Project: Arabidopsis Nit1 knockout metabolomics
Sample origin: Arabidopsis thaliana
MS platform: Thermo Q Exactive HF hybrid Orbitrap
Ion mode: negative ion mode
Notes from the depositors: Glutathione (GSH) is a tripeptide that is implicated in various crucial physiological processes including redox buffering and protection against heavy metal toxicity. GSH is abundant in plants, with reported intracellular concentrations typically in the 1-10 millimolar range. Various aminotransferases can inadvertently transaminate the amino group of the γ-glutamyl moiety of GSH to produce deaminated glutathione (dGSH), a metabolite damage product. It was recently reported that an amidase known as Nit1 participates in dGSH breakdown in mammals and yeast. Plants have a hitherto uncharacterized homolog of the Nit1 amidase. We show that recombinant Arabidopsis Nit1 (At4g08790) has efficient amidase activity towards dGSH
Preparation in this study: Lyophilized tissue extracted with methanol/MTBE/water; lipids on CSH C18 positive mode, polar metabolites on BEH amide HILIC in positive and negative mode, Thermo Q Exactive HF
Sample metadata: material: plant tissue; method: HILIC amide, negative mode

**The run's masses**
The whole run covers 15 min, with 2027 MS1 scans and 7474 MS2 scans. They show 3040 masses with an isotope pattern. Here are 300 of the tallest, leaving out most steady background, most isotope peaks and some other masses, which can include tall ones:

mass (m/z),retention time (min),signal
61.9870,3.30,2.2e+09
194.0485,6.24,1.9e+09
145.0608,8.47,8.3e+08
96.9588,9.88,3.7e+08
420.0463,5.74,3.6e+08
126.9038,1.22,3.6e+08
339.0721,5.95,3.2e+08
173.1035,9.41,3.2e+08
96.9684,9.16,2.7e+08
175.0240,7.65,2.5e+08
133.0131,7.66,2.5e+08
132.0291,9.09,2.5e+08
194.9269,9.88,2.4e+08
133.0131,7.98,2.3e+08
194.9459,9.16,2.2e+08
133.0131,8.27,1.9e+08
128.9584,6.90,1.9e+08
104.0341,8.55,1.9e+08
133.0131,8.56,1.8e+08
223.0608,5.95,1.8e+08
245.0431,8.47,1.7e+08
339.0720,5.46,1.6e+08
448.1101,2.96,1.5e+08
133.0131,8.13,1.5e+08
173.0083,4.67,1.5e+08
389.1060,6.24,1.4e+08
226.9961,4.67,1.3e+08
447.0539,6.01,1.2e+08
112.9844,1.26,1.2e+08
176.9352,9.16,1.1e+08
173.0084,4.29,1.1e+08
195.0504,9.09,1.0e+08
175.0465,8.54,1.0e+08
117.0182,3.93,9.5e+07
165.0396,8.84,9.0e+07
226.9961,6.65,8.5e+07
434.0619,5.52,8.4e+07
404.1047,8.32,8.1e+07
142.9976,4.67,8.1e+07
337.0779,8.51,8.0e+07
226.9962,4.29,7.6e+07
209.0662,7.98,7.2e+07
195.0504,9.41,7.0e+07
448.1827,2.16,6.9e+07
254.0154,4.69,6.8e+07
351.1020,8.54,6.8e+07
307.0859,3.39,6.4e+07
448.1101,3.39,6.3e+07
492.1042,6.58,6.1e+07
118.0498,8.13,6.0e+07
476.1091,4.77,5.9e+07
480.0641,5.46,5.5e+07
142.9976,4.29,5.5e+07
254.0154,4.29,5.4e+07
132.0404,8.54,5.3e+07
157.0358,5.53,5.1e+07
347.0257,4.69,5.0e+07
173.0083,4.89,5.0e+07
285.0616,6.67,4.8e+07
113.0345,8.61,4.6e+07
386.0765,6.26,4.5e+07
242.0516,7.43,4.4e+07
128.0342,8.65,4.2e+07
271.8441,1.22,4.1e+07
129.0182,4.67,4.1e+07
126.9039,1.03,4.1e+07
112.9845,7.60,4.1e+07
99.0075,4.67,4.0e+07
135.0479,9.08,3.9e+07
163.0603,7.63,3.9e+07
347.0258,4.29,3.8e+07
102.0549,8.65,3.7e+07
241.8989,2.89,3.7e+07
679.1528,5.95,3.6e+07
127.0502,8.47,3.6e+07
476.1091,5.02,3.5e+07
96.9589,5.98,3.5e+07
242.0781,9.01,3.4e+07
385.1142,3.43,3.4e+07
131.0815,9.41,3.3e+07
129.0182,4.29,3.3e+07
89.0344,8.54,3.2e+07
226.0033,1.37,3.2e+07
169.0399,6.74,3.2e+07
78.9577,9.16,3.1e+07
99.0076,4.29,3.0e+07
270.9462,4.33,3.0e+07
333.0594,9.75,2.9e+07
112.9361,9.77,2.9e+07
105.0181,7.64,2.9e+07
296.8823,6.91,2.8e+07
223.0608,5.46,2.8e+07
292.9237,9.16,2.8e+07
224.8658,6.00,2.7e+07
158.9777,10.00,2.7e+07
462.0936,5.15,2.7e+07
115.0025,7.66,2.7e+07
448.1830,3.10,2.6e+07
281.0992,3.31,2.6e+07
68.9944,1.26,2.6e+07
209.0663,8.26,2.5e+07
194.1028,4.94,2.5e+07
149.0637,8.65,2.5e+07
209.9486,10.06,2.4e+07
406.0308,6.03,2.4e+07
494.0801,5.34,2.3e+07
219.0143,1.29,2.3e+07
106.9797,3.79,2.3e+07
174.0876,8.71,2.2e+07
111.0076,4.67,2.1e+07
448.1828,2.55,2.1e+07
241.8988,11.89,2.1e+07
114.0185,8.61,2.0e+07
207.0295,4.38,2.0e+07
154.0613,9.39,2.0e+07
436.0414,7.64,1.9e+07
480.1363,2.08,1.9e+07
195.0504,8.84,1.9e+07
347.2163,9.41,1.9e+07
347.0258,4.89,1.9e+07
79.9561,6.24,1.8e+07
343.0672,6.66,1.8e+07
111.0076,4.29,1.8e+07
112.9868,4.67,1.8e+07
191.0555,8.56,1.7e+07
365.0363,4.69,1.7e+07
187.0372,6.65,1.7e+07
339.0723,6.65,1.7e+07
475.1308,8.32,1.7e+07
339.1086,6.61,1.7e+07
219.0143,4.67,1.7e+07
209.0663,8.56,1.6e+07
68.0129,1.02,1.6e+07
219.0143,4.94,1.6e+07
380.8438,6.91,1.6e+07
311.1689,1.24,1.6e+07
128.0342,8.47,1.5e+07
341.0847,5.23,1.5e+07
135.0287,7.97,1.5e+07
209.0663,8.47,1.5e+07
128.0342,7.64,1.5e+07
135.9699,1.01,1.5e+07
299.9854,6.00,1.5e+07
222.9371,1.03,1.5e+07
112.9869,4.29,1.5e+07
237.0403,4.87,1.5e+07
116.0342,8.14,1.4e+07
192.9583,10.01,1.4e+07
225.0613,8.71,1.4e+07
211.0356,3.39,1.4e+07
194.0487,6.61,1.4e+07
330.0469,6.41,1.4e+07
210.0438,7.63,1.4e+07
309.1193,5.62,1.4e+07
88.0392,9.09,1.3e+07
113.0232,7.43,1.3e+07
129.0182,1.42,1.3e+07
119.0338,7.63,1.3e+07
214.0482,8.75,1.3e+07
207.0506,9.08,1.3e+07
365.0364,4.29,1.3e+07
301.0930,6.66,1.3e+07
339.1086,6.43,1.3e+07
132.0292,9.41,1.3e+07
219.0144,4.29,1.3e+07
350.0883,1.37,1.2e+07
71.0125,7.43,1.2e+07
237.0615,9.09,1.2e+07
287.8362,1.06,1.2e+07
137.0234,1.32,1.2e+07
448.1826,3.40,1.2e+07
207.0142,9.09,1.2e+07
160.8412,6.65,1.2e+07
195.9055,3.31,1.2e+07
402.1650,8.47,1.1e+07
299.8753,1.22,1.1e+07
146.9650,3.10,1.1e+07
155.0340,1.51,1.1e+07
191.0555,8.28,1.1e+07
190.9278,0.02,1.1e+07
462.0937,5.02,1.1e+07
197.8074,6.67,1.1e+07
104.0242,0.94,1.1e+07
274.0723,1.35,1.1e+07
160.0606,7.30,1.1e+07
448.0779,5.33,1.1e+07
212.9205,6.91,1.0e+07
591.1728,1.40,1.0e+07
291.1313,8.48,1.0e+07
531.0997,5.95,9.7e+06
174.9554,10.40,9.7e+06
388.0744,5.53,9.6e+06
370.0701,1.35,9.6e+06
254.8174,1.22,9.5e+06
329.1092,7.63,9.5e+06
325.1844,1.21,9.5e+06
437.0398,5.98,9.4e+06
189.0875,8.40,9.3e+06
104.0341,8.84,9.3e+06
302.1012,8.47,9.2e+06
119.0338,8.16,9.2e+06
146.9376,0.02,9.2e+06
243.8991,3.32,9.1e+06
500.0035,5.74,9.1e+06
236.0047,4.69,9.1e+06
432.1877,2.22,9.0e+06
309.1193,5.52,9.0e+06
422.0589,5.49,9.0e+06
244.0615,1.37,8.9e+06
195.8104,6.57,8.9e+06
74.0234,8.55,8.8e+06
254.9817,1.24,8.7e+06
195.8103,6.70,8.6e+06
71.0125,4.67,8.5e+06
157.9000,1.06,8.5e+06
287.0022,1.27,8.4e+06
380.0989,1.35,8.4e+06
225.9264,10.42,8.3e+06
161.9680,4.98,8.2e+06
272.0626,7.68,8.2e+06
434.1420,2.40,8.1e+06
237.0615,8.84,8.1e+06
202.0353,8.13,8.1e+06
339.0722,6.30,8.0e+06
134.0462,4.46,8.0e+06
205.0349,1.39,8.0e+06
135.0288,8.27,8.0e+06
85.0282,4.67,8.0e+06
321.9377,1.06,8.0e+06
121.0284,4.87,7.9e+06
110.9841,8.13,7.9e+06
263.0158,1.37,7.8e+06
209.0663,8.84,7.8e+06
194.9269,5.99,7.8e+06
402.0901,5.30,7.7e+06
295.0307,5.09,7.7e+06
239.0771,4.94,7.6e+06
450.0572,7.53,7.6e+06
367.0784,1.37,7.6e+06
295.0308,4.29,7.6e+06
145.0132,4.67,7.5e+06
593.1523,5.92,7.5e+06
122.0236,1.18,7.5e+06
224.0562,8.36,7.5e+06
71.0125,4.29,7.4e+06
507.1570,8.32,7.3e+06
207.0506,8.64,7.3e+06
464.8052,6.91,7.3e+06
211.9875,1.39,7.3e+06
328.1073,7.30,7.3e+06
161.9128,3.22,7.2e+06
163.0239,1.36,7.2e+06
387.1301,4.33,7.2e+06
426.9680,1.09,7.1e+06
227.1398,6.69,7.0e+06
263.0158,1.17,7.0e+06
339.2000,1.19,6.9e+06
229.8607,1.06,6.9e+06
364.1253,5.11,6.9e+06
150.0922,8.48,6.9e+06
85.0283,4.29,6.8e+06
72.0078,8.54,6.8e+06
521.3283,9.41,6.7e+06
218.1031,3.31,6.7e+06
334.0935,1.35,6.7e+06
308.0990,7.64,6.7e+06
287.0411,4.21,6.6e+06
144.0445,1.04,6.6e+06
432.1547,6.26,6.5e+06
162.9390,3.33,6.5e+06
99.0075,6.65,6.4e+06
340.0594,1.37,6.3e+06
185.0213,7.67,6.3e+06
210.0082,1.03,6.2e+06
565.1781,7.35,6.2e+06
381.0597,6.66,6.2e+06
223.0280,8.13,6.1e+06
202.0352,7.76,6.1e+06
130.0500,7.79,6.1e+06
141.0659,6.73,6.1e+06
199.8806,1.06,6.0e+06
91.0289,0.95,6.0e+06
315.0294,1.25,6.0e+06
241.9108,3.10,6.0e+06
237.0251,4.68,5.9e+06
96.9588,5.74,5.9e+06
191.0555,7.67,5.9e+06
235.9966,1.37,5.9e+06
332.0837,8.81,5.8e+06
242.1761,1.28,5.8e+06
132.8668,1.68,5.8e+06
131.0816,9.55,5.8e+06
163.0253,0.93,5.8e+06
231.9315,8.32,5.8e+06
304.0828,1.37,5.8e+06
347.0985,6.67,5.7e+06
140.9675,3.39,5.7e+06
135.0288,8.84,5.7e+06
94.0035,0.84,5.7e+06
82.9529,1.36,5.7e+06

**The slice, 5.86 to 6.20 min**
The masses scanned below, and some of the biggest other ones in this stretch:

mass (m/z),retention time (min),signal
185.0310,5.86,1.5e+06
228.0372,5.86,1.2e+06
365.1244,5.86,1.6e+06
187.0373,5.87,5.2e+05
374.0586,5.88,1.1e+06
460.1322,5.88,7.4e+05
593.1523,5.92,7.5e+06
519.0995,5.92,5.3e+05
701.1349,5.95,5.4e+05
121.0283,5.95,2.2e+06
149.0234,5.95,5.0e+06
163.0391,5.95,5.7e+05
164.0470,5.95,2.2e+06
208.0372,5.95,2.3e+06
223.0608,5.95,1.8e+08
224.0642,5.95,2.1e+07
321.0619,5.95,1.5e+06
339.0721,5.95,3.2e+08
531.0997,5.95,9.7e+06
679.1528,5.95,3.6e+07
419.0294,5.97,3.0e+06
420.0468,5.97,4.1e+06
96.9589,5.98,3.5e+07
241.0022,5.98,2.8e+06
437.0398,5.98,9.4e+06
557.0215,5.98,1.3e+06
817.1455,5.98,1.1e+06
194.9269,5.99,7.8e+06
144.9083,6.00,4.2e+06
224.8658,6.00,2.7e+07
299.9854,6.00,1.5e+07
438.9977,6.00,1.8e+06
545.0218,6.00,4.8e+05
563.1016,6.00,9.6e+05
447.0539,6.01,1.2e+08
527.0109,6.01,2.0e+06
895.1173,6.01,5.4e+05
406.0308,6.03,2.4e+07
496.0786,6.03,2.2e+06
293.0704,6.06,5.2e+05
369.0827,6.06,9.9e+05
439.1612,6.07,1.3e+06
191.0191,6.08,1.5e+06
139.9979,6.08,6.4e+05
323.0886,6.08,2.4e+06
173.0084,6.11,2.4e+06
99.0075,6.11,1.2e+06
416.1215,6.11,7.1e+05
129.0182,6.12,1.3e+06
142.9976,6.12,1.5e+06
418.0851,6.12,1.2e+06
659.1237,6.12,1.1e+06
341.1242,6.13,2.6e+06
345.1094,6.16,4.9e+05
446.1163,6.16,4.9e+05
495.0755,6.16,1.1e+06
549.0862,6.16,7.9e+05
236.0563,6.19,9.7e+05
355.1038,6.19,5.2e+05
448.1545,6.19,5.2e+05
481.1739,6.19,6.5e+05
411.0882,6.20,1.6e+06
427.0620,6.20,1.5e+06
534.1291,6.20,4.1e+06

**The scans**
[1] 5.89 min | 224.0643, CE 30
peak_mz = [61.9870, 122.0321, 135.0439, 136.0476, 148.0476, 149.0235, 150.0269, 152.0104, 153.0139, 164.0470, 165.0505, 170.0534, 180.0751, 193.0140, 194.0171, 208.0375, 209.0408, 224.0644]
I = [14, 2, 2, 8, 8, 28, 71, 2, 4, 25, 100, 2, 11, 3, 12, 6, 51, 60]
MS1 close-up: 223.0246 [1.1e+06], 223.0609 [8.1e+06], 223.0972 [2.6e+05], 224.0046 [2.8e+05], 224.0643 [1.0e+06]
Ion formula C11H11O5-; adduct and structure open. What was isolated is the M+1 isotope of that ion.

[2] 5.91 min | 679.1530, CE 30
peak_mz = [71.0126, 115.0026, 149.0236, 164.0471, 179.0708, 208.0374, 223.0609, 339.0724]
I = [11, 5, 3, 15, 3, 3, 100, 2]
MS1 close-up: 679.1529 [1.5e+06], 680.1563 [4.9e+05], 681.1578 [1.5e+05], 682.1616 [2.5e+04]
Ion formula C30H31O18-; adduct and structure open. Confidence 0.99. Likely class: Cinnamic acids and derivatives.
Peaks: 71.0126 = C3H3O2- | 115.0026 = C4H3O4- | 223.0609 = C11H11O5-

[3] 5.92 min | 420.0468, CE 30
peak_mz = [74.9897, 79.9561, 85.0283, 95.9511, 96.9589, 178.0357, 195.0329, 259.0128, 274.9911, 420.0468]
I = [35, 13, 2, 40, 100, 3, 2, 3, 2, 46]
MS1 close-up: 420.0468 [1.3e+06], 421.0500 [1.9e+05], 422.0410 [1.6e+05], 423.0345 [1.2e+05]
[M-H]- of 4-Methylthiobutyl glucosinolate (C12H23NO9S3); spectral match. CSCCCCC(=NOS(=O)(=O)O)SC1OC(CO)C(O)C(O)C1O.
Peaks: 74.9897 = C2H3OS- | 85.0283 = C4H5O2- | 96.9589 = HO4S- hydrogen sulfate | 420.0468 = C12H22NO9S3- (precursor)

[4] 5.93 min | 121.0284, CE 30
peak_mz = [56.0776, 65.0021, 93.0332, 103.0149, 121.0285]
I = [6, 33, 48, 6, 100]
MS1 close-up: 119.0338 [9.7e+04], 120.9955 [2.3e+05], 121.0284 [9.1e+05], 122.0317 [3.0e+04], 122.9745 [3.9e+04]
Ion C7H5O2-, likely [M-H]- of C7H6O2; structure open. Confidence 0.77.
Peaks: 65.0021 = C4HO- (C3H4O lost) | 93.0332 = C6H5O- (CO lost) | 121.0285 = C7H5O2- (precursor)
Chance of each structure for C7H6O2 [M-H]-: 3-Hydroxybenzaldehyde, O=Cc1cccc(O)c1 0.27 | other 0.73

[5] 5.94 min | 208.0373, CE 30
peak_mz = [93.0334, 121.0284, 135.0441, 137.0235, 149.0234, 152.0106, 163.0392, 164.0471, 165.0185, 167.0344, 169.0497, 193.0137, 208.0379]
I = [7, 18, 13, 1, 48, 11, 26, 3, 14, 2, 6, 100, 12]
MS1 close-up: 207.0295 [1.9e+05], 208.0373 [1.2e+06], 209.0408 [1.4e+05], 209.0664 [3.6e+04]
Candidate ion formulas, none certain: C6H11NO5P-, score 0.50. Top candidate: [M-H]- of C6H12NO5P. If C6H11NO5P-: fragments: 152.0106 C3H7NO4P-, 93.0334 C6H5O-.

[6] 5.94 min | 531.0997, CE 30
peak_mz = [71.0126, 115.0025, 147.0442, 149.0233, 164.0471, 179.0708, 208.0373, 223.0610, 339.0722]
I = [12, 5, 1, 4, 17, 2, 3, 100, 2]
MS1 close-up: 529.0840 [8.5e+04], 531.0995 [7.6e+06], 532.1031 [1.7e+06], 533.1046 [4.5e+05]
Candidate ion formulas, none certain: C21H23O16-, score 0.67; C22H27O11S2-, score 0.08. Top candidate: [M-H]- of C21H24O16. If C21H23O16-: fragment formulas: 223.0610 C11H11O5-, 115.0025 C4H3O4-, 71.0126 C3H3O2-.

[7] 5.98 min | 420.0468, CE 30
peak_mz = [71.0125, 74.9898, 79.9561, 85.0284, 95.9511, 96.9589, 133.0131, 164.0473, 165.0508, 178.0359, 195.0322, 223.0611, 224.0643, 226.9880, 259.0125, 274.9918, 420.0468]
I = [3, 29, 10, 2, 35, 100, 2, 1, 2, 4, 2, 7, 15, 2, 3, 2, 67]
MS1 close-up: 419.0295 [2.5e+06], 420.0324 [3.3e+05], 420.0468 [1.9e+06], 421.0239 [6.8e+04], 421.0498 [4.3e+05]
Level 2: 4-Methylthiobutyl glucosinolate | C12H23NO9S3 | [M-H]- | CSCCCCC(=NOS(=O)(=O)O)SC1OC(CO)C(O)C(O)C1O. Compound class: Organic oxygen compounds > Organooxygen compounds.
Peaks: 74.9898 = C2H3OS- | 85.0284 = C4H5O2- | 96.9589 = HO4S- hydrogen sulfate | 178.0359 = C6H12NOS2- | 420.0468 = C12H22NO9S3- (precursor)

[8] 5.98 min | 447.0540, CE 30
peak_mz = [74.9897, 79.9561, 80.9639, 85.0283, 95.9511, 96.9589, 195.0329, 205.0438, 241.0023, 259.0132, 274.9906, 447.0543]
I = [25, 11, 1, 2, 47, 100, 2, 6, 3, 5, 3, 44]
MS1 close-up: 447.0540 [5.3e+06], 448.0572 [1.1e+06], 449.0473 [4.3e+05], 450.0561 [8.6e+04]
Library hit: Indolylmethyl glucosinolate; C16H20N2O9S2; [M-H]-; O=S(=O)(O)ON=C(Cc1c[nH]c2ccccc12)SC1OC(CO)C(O)C(O)C1O. Belongs to Organic oxygen compounds > Organooxygen compounds.
Peaks: 74.9897 = C2H3OS- | 80.9639 = HO3S- | 85.0283 = C4H5O2- | 96.9589 = HO4S- hydrogen sulfate | 447.0543 = C16H19N2O9S2- (precursor)

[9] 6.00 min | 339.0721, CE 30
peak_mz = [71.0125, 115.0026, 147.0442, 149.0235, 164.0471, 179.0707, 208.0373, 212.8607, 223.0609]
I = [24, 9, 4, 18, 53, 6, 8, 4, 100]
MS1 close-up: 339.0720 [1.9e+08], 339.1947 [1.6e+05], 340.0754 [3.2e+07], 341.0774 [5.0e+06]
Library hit: Sinapoyl malate; C15H16O9; [M-H]-; COc1cc(C=CC(=O)OC(CC(=O)O)C(=O)O)cc(OC)c1O. Isomers are not excluded.
Peaks: 71.0125 = C3H3O2- | 115.0026 = C4H3O4- | 147.0442 = C9H7O2- | 149.0235 = C8H5O3- | 179.0707 = C10H11O3- | 223.0609 = C11H11O5-

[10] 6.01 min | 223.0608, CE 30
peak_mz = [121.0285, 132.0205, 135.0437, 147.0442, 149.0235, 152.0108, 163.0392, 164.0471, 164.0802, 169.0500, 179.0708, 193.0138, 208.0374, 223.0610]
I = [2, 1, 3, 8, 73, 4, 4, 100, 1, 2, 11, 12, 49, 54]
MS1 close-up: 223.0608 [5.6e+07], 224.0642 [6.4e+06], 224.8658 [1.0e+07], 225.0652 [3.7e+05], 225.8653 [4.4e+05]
Comes out with scan 9, whose fragments include this mass, so it may be a piece formed before the scan. From this scan alone: C11H12O5, seen as [M-H]-. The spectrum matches Sinapic acid, COc1cc(C=CC(=O)O)cc(OC)c1O (MSI level 2). A positional isomer or stereoisomer could give the same spectrum. Class: Cinnamic acids and derivatives.
Peaks: 135.0437 = C8H7O2- (C3H4O3 lost) | 149.0235 = C8H5O3- (C3H6O2 lost) | 163.0392 = C9H7O3- coumarate | 169.0500 = C8H9O4- (C3H2O lost) | 179.0708 = C10H11O3- (CO2 lost) | 193.0138 = C9H5O5- (C2H6 lost) | 223.0610 = C11H11O5- (precursor)

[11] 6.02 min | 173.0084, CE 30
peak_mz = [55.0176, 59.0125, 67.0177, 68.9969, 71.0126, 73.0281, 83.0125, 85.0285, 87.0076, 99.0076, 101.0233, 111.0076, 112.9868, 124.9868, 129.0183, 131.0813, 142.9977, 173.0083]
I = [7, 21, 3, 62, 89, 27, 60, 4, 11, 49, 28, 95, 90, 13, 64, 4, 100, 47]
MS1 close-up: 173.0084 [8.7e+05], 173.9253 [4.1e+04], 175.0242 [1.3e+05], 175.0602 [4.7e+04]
Formula C6H6O6, ion [M-H]-. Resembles Dehydroascorbic acid (O=C1OC(C(O)CO)C(=O)C1=O) but not peak for peak; possibly an isomer.
Peaks: 55.0176 = C3H3O- | 59.0125 = C2H3O2- | 67.0177 = C4H3O- | 68.9969 = C3HO2- | 71.0126 = C3H3O2- | 73.0281 = C3H5O2- (C3O4 lost) | 83.0125 = C4H3O2- (C2H2O4 lost) | 85.0285 = C4H5O2- (C2O4 lost) | 87.0076 = C3H3O3- (C3H2O3 lost) | 99.0076 = C4H3O3- (C2H2O3 lost) | 111.0076 = C5H3O3- (CH2O3 lost) | 112.9868 = C4HO4- (C2H4O2 lost) | 129.0183 = C5H5O4- (CO2 lost) | 142.9977 = C5H3O5- (CH2O lost) | 173.0083 = C6H5O6- (precursor)

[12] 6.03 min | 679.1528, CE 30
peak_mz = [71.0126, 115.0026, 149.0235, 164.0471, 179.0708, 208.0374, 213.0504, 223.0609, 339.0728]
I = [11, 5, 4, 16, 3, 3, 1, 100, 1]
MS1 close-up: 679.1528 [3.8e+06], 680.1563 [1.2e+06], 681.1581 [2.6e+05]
Appears at about the same time as scan 9, and the two masses fit one molecule, C15H16O9, as [M-H]- there and [2M-H]- here. That would make the ion C30H31O18-.
Peaks: 71.0126 = C3H3O2- | 115.0026 = C4H3O4- | 223.0609 = C11H11O5-

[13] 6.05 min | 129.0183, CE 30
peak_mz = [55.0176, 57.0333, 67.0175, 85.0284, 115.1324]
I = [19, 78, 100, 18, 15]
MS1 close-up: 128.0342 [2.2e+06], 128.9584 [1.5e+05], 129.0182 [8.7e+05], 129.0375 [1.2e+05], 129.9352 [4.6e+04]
Ion formula C5H5O4-; adduct and structure open. Confidence 1.00.
Peaks: 55.0176 = C3H3O- (C2H2O3 lost) | 57.0333 = C3H5O- (C2O3 lost) | 67.0175 = C4H3O- (CH2O3 lost) | 85.0284 = C4H5O2- (CO2 lost)

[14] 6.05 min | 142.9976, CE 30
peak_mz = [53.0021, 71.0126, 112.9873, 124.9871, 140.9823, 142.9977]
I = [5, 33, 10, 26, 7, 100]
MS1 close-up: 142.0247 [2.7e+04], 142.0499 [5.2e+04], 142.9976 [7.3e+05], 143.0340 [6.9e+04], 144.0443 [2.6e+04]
Ion formula C5H3O5-; adduct and structure open. Confidence 1.00.
Peaks: 53.0021 = C3HO- (C2H2O4 lost) | 71.0126 = C3H3O2- (C2O3 lost) | 112.9873 = C4HO4- (CH2O lost) | 142.9977 = C5H3O5- (precursor)

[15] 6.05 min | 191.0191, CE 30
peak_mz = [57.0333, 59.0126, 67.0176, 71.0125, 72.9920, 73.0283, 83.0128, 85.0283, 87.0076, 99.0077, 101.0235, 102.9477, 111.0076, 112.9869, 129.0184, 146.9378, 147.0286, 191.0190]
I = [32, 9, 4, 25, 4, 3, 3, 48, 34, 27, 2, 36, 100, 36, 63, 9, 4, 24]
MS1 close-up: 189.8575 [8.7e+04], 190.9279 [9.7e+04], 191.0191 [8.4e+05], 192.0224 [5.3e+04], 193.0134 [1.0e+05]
Ion formula C6H7O7-; adduct and structure open. Confidence 0.96.
Peaks: 57.0333 = C3H5O- | 59.0126 = C2H3O2- | 71.0125 = C3H3O2- | 85.0283 = C4H5O2- | 87.0076 = C3H3O3- | 99.0077 = C4H3O3- (C2H4O4 lost) | 111.0076 = C5H3O3- (CH4O4 lost) | 112.9869 = C4HO4- (C2H6O3 lost) | 129.0184 = C5H5O4- (CH2O3 lost) | 191.0190 = C6H7O7- (precursor)

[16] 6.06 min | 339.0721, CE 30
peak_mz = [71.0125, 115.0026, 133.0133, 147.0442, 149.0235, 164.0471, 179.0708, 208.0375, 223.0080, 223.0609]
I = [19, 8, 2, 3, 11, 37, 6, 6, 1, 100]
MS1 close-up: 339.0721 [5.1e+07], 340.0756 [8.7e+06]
Level 2: Sinapoyl malate | C15H16O9 | [M-H]- | COc1cc(C=CC(=O)OC(CC(=O)O)C(=O)O)cc(OC)c1O.
Peaks: 71.0125 = C3H3O2- | 115.0026 = C4H3O4- | 133.0133 = C4H5O5- | 147.0442 = C9H7O2- | 149.0235 = C8H5O3- | 179.0708 = C10H11O3- | 223.0609 = C11H11O5-

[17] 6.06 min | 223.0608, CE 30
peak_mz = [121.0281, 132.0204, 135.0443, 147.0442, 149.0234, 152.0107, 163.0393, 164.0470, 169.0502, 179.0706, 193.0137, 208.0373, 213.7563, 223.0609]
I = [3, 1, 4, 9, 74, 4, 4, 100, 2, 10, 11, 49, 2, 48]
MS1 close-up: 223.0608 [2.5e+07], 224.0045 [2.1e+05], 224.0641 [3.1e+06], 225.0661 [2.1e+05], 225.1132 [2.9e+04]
Appears at about the same time as scan 9, whose fragments include this mass, so it may be a piece formed before the scan. From this scan alone: Putatively Sinapic acid (C11H12O5, [M-H]-): COc1cc(C=CC(=O)O)cc(OC)c1O.
Peaks: 135.0443 = C8H7O2- (C3H4O3 lost) | 149.0234 = C8H5O3- (C3H6O2 lost) | 163.0393 = C9H7O3- coumarate | 169.0502 = C8H9O4- (C3H2O lost) | 179.0706 = C10H11O3- (CO2 lost) | 193.0137 = C9H5O5- (C2H6 lost) | 223.0609 = C11H11O5- (precursor)

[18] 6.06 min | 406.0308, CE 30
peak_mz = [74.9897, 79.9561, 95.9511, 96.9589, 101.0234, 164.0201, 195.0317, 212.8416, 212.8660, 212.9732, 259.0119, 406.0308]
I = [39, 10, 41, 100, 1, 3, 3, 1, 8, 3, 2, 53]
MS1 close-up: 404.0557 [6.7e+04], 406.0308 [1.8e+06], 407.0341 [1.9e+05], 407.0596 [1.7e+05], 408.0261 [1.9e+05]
3-Methylthio-n-propyl glucosinolate, C11H21NO9S3, [M-H]-, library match (level 2). SMILES CSCCCC(=NOS(=O)(=O)O)SC1OC(CO)C(O)C(O)C1O. Compound class: Organooxygen compounds.
Peaks: 74.9897 = C2H3OS- | 96.9589 = HO4S- hydrogen sulfate | 101.0234 = C4H5O3- | 406.0308 = C11H20NO9S3- (precursor)

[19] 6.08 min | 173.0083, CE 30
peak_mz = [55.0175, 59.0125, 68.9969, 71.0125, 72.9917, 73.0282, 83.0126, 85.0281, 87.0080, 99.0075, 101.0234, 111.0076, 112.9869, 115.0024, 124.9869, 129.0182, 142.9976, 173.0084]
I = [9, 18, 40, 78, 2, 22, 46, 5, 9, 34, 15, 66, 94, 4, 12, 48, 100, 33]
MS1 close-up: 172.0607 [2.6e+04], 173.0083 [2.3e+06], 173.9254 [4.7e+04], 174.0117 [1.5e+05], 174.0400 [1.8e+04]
Tentative: Dehydroascorbic acid (C6H6O6, [M-H]-), O=C1OC(C(O)CO)C(=O)C1=O, or a close isomer. Compound class: Organoheterocyclic compounds > Lactones.
Peaks: 55.0175 = C3H3O- | 59.0125 = C2H3O2- | 68.9969 = C3HO2- | 71.0125 = C3H3O2- | 72.9917 = C2HO3- | 73.0282 = C3H5O2- (C3O4 lost) | 83.0126 = C4H3O2- (C2H2O4 lost) | 85.0281 = C4H5O2- (C2O4 lost) | 87.0080 = C3H3O3- (C3H2O3 lost) | 99.0075 = C4H3O3- (C2H2O3 lost) | 111.0076 = C5H3O3- (CH2O3 lost) | 112.9869 = C4HO4- (C2H4O2 lost) | 115.0024 = C4H3O4- (C2H2O2 lost) | 129.0182 = C5H5O4- (CO2 lost) | 142.9976 = C5H3O5- (CH2O lost) | 173.0084 = C6H5O6- (precursor)

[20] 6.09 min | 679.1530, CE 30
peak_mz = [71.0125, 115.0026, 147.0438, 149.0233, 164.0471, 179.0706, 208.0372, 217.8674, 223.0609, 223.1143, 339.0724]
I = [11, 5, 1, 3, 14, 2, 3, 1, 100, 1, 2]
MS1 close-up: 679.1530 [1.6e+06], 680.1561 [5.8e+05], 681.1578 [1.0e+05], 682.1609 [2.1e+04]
Comes out with scan 9, and together they fit one molecule, C15H16O9, as [M-H]- there and [2M-H]- here. The ion is then C30H31O18-.
Peaks: 71.0125 = C3H3O2- | 115.0026 = C4H3O4- | 223.0609 = C11H11O5-

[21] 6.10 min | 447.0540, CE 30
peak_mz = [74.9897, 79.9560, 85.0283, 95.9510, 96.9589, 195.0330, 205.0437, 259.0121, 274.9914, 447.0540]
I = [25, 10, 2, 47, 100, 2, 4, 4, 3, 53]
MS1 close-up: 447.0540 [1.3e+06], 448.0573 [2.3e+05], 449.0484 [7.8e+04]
[M-H]- of Indolylmethyl glucosinolate (C16H20N2O9S2); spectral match. O=S(=O)(O)ON=C(Cc1c[nH]c2ccccc12)SC1OC(CO)C(O)C(O)C1O. (Organic oxygen compounds > Organooxygen compounds).
Peaks: 74.9897 = C2H3OS- | 85.0283 = C4H5O2- | 96.9589 = HO4S- hydrogen sulfate | 259.0121 = C6H11O9S- | 447.0540 = C16H19N2O9S2- (precursor)

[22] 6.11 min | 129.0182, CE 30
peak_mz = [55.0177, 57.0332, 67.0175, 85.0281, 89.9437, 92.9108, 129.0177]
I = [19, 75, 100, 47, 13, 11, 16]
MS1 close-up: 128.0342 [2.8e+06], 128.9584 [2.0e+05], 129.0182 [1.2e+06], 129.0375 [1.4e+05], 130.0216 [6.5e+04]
Ion formula C5H5O4-; adduct and structure open. Confidence 1.00.
Peaks: 55.0177 = C3H3O- (C2H2O3 lost) | 57.0332 = C3H5O- (C2O3 lost) | 67.0175 = C4H3O- (CH2O3 lost) | 85.0281 = C4H5O2- (CO2 lost) | 129.0177 = C5H5O4- (precursor)

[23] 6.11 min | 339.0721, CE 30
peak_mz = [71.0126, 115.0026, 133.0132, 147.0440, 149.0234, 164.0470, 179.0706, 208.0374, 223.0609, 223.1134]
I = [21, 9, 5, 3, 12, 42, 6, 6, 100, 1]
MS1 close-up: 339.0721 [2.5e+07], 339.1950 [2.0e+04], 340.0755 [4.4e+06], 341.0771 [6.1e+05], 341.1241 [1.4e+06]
[M-H]- of Sinapoyl malate (C15H16O9); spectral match. COc1cc(C=CC(=O)OC(CC(=O)O)C(=O)O)cc(OC)c1O.
Peaks: 71.0126 = C3H3O2- | 115.0026 = C4H3O4- | 133.0132 = C4H5O5- | 147.0440 = C9H7O2- | 149.0234 = C8H5O3- | 179.0706 = C10H11O3- | 223.0609 = C11H11O5-

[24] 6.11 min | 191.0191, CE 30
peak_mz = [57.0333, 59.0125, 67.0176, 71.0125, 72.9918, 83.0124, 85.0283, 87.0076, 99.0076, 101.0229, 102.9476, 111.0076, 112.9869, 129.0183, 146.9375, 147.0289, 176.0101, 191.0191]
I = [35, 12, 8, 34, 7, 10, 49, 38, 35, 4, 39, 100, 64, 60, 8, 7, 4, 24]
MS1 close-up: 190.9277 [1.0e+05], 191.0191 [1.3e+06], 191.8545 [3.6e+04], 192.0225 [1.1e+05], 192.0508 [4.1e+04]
Ion formula C6H7O7-; adduct and structure open. Confidence 0.96.
Peaks: 57.0333 = C3H5O- | 59.0125 = C2H3O2- | 67.0176 = C4H3O- | 71.0125 = C3H3O2- | 72.9918 = C2HO3- | 83.0124 = C4H3O2- | 85.0283 = C4H5O2- | 87.0076 = C3H3O3- | 99.0076 = C4H3O3- (C2H4O4 lost) | 101.0229 = C4H5O3- (C2H2O4 lost) | 111.0076 = C5H3O3- (CH4O4 lost) | 112.9869 = C4HO4- (C2H6O3 lost) | 129.0183 = C5H5O4- (CH2O3 lost) | 147.0289 = C5H7O5- (CO2 lost) | 191.0191 = C6H7O7- (precursor)

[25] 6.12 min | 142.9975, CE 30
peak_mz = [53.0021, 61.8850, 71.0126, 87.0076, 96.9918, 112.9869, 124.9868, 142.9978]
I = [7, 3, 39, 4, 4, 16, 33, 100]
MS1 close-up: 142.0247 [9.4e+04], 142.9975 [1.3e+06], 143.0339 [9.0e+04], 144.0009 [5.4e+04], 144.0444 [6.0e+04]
Ion formula C5H3O5-; adduct and structure open. Confidence 0.91.
Peaks: 53.0021 = C3HO- (C2H2O4 lost) | 71.0126 = C3H3O2- (C2O3 lost) | 87.0076 = C3H3O3- (C2O2 lost) | 96.9918 = C4HO3- (CH2O2 lost) | 112.9869 = C4HO4- (CH2O lost) | 142.9978 = C5H3O5- (precursor)

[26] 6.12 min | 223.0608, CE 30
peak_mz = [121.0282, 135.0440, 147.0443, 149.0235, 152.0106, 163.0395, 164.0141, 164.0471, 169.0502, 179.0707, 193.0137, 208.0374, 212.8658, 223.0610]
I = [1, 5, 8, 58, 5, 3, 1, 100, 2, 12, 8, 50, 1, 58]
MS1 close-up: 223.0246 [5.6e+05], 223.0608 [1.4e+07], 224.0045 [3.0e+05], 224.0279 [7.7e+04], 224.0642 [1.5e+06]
Appears at about the same time as scan 9, which has this ion among its fragments, so it may be a piece formed before the scan. From this scan alone: [M-H]- of Sinapic acid (C11H12O5); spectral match. COc1cc(C=CC(=O)O)cc(OC)c1O.
Peaks: 135.0440 = C8H7O2- (C3H4O3 lost) | 149.0235 = C8H5O3- (C3H6O2 lost) | 163.0395 = C9H7O3- coumarate | 169.0502 = C8H9O4- (C3H2O lost) | 179.0707 = C10H11O3- (CO2 lost) | 193.0137 = C9H5O5- (C2H6 lost) | 223.0610 = C11H11O5- (precursor)

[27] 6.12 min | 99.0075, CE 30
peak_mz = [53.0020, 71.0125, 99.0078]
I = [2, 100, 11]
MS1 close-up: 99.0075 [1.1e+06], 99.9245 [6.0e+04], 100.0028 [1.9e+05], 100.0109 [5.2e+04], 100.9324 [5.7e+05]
Ion formula C4H3O3-; adduct and structure open. Confidence 1.00.
Peaks: 71.0125 = C3H3O2- (CO lost) | 99.0078 = C4H3O3- (precursor)

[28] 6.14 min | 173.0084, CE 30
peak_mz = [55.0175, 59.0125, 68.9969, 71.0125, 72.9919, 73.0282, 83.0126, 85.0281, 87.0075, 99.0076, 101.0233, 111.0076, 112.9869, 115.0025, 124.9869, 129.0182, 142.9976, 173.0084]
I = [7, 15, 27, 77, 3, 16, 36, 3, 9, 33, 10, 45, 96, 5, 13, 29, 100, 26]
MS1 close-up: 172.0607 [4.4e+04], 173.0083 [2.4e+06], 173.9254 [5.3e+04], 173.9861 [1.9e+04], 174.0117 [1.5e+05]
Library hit: Dehydroascorbic acid; C6H6O6; [M-H]-; O=C1OC(C(O)CO)C(=O)C1=O. Class: Organoheterocyclic compounds > Lactones.
Peaks: 55.0175 = C3H3O- | 59.0125 = C2H3O2- acetate or sugar cross-ring ion | 68.9969 = C3HO2- | 71.0125 = C3H3O2- | 72.9919 = C2HO3- | 73.0282 = C3H5O2- (C3O4 lost) | 83.0126 = C4H3O2- (C2H2O4 lost) | 85.0281 = C4H5O2- (C2O4 lost) | 87.0075 = C3H3O3- (C3H2O3 lost) | 99.0076 = C4H3O3- (C2H2O3 lost) | 111.0076 = C5H3O3- (CH2O3 lost) | 112.9869 = C4HO4- (C2H4O2 lost) | 115.0025 = C4H3O4- (C2H2O2 lost) | 129.0182 = C5H5O4- (CO2 lost) | 142.9976 = C5H3O5- (CH2O lost) | 173.0084 = C6H5O6- (precursor)

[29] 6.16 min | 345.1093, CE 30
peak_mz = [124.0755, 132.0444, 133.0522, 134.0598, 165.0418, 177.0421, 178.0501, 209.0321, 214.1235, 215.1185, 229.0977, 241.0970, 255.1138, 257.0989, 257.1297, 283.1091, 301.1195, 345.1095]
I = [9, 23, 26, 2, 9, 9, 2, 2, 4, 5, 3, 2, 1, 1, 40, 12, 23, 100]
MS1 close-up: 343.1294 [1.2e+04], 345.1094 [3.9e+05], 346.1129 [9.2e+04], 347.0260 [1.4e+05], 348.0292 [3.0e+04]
Ion C17H17N2O6-, likely [M-H]- of C17H18N2O6; structure open. Confidence 0.96.
Peaks: 124.0755 = C7H10NO- | 132.0444 = C8H6NO- | 134.0598 = C8H8NO- | 178.0501 = C9H8NO3- | 214.1235 = C14H16NO- | 215.1185 = C13H15N2O- | 229.0977 = C13H13N2O2- | 241.0970 = C14H13N2O2- | 257.1297 = C15H17N2O2- (C2O4 lost) | 283.1091 = C16H15N2O3- (CH2O3 lost) | 301.1195 = C16H17N2O4- (CO2 lost) | 345.1095 = C17H17N2O6- (precursor)

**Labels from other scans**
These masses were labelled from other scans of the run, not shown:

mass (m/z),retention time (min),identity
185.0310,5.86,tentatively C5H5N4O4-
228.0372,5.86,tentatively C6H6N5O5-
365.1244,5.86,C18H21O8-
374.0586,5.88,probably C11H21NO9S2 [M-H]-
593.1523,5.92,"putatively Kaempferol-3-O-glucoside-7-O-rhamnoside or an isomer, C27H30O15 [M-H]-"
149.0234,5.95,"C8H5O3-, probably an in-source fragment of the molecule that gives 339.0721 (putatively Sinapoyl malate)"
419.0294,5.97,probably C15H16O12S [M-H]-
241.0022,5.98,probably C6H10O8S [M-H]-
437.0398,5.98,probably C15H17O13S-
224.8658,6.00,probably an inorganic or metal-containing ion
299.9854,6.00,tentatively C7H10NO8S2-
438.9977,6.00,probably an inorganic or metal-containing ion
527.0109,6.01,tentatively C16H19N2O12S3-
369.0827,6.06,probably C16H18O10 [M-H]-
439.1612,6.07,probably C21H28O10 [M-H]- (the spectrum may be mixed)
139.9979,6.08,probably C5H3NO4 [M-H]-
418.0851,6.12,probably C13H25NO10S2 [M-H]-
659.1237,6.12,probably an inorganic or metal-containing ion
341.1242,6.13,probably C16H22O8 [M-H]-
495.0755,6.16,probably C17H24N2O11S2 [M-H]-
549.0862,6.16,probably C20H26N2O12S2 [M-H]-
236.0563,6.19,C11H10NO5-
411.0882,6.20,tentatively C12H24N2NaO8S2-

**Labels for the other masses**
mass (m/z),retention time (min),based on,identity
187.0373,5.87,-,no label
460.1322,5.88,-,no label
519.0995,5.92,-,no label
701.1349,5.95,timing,probably [2M+Na-2H]- of the molecule that gives 339.0721 (putatively Sinapoyl malate)
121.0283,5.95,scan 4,probably C7H6O2 [M-H]-
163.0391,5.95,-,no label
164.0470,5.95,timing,probably an in-source fragment of the molecule that gives 339.0721 (putatively Sinapoyl malate)
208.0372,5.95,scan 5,no label
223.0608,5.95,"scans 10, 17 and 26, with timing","putatively Sinapic acid, C11H12O5 [M-H]-, though it may just be an in-source fragment of the molecule that gives 339.0721 (putatively Sinapoyl malate)"
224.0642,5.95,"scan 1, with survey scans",probably an isotope peak of 223.0608
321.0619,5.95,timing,probably [M-H-H2O]- of the molecule that gives 339.0721 (putatively Sinapoyl malate)
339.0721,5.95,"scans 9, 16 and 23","putatively Sinapoyl malate, C15H16O9 [M-H]-"
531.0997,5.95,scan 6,no label
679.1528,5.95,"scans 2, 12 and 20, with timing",probably [2M-H]- of the molecule that gives 339.0721 (putatively Sinapoyl malate)
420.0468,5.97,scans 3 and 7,"putatively 4-Methylthiobutyl glucosinolate, C12H23NO9S3 [M-H]-"
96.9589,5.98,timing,probably an in-source fragment of the molecule that gives 447.0539 (putatively Indolylmethyl glucosinolate)
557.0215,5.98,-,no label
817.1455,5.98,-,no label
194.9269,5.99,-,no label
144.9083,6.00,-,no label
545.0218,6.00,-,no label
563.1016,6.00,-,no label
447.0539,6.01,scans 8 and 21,"putatively Indolylmethyl glucosinolate, C16H20N2O9S2 [M-H]-"
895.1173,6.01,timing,probably [2M-H]- of the molecule that gives 447.0539 (putatively Indolylmethyl glucosinolate)
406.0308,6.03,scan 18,"putatively 3-Methylthio-n-propyl glucosinolate, C11H21NO9S3 [M-H]-"
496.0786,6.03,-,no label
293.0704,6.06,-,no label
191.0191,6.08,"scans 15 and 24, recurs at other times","C6H7O7- (perhaps background, or a peak's tail)"
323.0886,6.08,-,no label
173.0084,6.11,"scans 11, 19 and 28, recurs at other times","putatively Dehydroascorbic acid, C6H6O6 [M-H]- (perhaps background, or a peak's tail)"
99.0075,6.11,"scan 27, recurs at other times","C4H3O3- (perhaps background, or a peak's tail)"
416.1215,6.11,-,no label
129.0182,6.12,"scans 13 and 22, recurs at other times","C5H5O4- (perhaps background, or a peak's tail)"
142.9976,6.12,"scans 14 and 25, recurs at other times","C5H3O5- (perhaps background, or a peak's tail)"
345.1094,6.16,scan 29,probably C17H18N2O6 [M-H]-
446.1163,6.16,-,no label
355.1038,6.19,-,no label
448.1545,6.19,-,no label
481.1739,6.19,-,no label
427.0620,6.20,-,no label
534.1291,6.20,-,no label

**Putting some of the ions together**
- At 5.95 min, 6 masses probably come from one molecule, putatively Sinapoyl malate (C15H16O9): 339.0721 [M-H]-, 321.0619 [M-H-H2O]-, 679.1528 [2M-H]-, 701.1349 [2M+Na-2H]-, 149.0234 fragment and 164.0470 fragment.
- At 6.01 min, 3 masses probably come from one molecule, putatively Indolylmethyl glucosinolate (C16H20N2O9S2): 447.0539 [M-H]-, 895.1173 [2M-H]- and 96.9589 fragment.